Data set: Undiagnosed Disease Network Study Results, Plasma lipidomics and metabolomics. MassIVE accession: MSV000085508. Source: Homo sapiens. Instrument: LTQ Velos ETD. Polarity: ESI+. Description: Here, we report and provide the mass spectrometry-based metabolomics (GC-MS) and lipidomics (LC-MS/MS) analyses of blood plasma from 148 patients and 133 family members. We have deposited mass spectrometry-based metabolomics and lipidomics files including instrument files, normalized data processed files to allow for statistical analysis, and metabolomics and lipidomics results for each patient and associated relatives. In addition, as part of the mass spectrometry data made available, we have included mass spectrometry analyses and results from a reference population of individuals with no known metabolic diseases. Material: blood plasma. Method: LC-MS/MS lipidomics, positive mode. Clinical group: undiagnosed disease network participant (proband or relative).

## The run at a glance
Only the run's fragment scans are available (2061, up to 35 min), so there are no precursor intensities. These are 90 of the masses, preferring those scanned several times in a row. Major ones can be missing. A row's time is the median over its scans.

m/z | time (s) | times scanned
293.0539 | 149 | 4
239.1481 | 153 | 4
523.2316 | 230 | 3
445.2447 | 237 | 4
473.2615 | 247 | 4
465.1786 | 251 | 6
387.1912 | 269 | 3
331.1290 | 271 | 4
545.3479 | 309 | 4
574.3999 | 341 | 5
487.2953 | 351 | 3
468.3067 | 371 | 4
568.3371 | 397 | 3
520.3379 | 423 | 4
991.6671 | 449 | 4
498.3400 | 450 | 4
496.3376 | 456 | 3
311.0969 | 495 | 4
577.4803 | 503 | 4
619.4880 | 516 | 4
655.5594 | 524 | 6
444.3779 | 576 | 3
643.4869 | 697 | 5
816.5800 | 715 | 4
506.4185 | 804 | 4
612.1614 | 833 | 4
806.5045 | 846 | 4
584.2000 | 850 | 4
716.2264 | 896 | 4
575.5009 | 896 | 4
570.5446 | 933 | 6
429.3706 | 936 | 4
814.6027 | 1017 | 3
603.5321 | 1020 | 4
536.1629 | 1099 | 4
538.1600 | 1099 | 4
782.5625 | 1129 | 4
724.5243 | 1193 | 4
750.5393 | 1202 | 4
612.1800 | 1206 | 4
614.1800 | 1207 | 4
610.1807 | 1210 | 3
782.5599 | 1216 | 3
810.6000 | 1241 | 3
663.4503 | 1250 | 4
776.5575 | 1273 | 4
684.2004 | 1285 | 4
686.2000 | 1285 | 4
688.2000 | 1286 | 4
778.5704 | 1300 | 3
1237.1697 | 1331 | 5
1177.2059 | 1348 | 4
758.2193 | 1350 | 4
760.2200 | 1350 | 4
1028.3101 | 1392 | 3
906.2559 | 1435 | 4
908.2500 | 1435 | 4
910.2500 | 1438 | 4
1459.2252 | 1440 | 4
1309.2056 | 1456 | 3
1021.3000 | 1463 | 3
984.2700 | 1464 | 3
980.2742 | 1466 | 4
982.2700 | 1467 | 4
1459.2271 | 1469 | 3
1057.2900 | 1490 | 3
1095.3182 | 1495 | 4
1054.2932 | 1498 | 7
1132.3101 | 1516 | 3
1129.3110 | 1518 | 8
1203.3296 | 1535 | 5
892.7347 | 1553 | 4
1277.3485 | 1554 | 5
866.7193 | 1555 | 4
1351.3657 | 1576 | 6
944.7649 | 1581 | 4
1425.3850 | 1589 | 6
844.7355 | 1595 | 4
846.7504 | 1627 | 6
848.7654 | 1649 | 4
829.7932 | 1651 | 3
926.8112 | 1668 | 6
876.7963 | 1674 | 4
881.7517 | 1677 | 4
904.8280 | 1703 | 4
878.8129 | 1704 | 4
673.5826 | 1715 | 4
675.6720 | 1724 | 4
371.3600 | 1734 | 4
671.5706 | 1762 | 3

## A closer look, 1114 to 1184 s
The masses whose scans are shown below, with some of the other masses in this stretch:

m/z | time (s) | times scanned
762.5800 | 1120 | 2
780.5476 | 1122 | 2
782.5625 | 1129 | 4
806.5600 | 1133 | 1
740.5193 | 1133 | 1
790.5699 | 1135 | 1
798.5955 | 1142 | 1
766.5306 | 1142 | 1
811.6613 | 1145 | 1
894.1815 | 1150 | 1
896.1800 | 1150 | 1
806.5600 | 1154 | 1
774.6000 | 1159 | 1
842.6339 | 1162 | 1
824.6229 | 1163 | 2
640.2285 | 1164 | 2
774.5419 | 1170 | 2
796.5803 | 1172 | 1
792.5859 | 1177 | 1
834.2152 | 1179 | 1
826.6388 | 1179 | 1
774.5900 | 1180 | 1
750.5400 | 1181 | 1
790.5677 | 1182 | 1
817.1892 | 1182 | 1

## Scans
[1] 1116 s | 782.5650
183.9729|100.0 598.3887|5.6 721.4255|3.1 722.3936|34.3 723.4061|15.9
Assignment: Ion formula probably C44H81NO8P+. This scan alone may not settle the call. Much of the strong signal is not assigned to this ion.

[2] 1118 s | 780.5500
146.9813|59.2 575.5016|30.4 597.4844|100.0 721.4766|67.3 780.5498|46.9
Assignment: Ion C42H80NNaO8P+, likely [M+Na]+ of C42H80NO8P; structure open. Estimated probability 0.82. Likely class: Glycerophospholipids.
Peak assignments: m/z 780.5498 C42H80NNaO8P+ precursor; m/z 721.4766 C39H71NaO8P+ (loss of C3H9N); m/z 146.9813 C2H5NaO4P+

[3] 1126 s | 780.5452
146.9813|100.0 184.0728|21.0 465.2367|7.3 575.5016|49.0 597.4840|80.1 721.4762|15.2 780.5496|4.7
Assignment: Ion C42H80NNaO8P+, likely [M+Na]+ of C42H80NO8P; structure open. Estimated probability 0.83.
Peak assignments: m/z 780.5496 C42H80NNaO8P+ precursor; m/z 721.4762 C39H71NaO8P+ (loss of C3H9N); m/z 465.2367 C23H39NaO6P+; m/z 146.9813 C2H5NaO4P+

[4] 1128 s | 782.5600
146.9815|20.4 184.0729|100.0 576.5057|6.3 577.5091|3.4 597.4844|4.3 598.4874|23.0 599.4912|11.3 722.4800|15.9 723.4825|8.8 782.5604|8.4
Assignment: Ion formula probably C42H82NNaO8P+. Estimated probability 0.64.
Peak assignments: m/z 782.5604 C42H82NNaO8P+ precursor; m/z 146.9815 C2H5NaO4P+

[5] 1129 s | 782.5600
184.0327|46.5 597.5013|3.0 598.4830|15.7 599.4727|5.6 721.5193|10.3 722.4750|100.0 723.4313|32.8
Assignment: Ion formula probably C42H82NNaO8P+. This scan alone may not settle the call. Much of the strong signal is not assigned to this ion.

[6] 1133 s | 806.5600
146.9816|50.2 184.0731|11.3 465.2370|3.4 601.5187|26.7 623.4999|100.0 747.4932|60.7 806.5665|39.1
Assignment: Probably PC 36:3, C44H82NO8P, as [M+Na]+. Estimated probability 0.84.
Peak assignments: m/z 806.5665 C44H82NNaO8P+ precursor; m/z 747.4932 C41H73NaO8P+ (loss of C3H9N); m/z 601.5187 C39H69O4+; m/z 146.9816 C2H5NaO4P+

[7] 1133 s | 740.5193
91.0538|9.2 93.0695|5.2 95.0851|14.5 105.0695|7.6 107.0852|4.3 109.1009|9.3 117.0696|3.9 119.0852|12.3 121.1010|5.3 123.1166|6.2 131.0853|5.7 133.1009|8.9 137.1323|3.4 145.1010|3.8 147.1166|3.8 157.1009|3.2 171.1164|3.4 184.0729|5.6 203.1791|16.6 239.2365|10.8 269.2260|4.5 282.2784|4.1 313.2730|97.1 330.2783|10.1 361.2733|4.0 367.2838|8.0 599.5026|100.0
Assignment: Composition C41H75NO8P+; not identified further. Estimated probability 1.00. Likely class: Glycerophospholipids.
Peak assignments: m/z 599.5026 C39H67O4+; m/z 367.2838 C22H39O4+; m/z 361.2733 C23H37O3+; m/z 330.2783 C22H36NO+; m/z 313.2730 C19H37O3+; m/z 282.2784 C18H36NO+; m/z 269.2260 C20H29+; m/z 239.2365 C16H31O+; m/z 203.1791 C15H23+; m/z 184.0729 C5H15NO4P+; m/z 133.1009 C10H13+; m/z 131.0853 C10H11+; m/z 123.1166 C9H15+; m/z 121.1010 C9H13+; m/z 119.0852 C9H11+; m/z 109.1009 C8H13+; m/z 107.0852 C8H11+; m/z 105.0695 C8H9+; m/z 95.0851 C7H11+; m/z 93.0695 C7H9+; m/z 91.0538 C7H7+

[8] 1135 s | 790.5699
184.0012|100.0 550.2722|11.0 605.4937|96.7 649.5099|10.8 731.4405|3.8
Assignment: Ion formula probably C46H81NO7P+. This scan alone may not settle the call.

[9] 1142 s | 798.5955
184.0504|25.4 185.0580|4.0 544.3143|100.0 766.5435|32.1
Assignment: Ion formula probably C45H85NO8P+. Estimated probability 0.76.
Peak assignments: m/z 544.3143 C28H49O8P+•; m/z 184.0504 C12H8O2+•

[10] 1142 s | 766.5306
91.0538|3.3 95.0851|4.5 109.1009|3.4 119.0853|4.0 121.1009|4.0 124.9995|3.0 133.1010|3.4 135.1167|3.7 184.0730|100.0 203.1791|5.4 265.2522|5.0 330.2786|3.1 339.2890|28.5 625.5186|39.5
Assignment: Composition C43H77NO8P+; not identified further. Estimated probability 1.00. Likely class: Glycerophospholipids.
Peak assignments: m/z 625.5186 C41H69O4+; m/z 339.2890 C21H39O3+; m/z 265.2522 C18H33O+; m/z 203.1791 C15H23+; m/z 184.0730 C5H15NO4P+; m/z 121.1009 C9H13+; m/z 119.0853 C9H11+; m/z 95.0851 C7H11+

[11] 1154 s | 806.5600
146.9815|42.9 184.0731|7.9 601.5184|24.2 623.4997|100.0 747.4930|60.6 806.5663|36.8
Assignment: Probably PC 36:3, C44H82NO8P, as [M+Na]+. Estimated probability 0.84.
Peak assignments: m/z 806.5663 C44H82NNaO8P+ precursor; m/z 747.4930 C41H73NaO8P+ (loss of C3H9N); m/z 601.5184 C39H69O4+; m/z 146.9815 C2H5NaO4P+

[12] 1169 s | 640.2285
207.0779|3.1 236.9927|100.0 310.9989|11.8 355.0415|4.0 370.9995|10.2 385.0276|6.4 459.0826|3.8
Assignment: Ranked ion formulas (unconfirmed): C32H38N3O9S+, score 0.10. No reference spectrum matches.

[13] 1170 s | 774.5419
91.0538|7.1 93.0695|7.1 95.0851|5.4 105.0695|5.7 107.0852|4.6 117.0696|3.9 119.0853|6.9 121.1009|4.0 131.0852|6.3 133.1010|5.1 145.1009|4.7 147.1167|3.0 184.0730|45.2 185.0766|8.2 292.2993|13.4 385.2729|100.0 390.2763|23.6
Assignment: Composition C45H77NO7P+; not identified further. Estimated probability 0.99. Likely class: Glycerophospholipids.
Peak assignments: m/z 390.2763 C20H41NO4P+; m/z 385.2729 C25H37O3+; m/z 292.2993 C20H38N+; m/z 184.0730 C5H15NO4P+; m/z 145.1009 C11H13+; m/z 133.1010 C10H13+; m/z 131.0852 C10H11+; m/z 121.1009 C9H13+; m/z 119.0853 C9H11+; m/z 107.0852 C8H11+; m/z 105.0695 C8H9+; m/z 95.0851 C7H11+; m/z 93.0695 C7H9+; m/z 91.0538 C7H7+

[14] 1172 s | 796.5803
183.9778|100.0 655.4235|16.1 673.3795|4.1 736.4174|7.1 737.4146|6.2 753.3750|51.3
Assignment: Ion formula probably C45H83NO8P+. This scan alone may not settle the call.

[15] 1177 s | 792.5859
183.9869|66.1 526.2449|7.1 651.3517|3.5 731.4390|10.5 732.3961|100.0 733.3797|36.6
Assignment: Ion formula probably C46H83NO7P+. Much of the strong signal is not assigned to this ion.

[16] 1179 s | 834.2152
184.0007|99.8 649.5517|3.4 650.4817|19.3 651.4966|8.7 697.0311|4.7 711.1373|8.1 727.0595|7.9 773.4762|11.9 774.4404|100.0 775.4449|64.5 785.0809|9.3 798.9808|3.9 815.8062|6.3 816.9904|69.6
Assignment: Reads as siloxane background ion. This scan alone may not settle the call. Estimated probability 0.93.

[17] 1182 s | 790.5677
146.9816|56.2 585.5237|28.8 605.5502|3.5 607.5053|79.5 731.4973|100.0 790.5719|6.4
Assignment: Ion C44H82NNaO7P+, likely [M+Na]+ of C44H82NO7P; structure open. Estimated probability 0.75.
Peak assignments: m/z 790.5719 C44H82NNaO7P+ precursor; m/z 731.4973 C41H73NaO7P+ (loss of C3H9N); m/z 585.5237 C39H69O3+; m/z 146.9816 C2H5NaO4P+

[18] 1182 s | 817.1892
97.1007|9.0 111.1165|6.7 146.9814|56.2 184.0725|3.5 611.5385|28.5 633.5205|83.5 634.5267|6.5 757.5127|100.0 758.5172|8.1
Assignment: Small ions: 111.1165 C8H15+, 97.1007 C7H13+. No confident formula. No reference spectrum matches.

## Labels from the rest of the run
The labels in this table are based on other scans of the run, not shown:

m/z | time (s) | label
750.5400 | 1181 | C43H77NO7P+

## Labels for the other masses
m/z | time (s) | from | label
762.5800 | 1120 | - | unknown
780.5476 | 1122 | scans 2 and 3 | probably C42H80NO8P [M+Na]+
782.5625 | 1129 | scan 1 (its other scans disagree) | tentatively C44H81NO8P+ (the spectrum may be mixed)
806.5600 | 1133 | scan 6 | likely PC 36:3, C44H82NO8P [M+Na]+
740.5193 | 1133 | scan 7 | C41H75NO8P+
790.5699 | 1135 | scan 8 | tentatively C46H81NO7P+
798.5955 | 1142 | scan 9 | tentatively C45H85NO8P+
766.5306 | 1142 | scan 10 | C43H77NO8P+
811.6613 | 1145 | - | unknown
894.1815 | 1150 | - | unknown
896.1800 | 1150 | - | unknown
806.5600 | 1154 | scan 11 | likely PC 36:3, C44H82NO8P [M+Na]+
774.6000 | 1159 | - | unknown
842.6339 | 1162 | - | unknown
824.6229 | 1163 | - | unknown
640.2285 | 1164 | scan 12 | unknown
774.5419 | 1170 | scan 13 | C45H77NO7P+
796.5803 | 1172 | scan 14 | tentatively C45H83NO8P+
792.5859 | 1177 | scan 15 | tentatively C46H83NO7P+ (the spectrum may be mixed)
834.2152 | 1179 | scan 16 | probably a siloxane background ion
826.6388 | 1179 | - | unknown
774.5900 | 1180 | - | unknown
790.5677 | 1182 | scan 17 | probably C44H82NO7P [M+Na]+
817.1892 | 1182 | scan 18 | unknown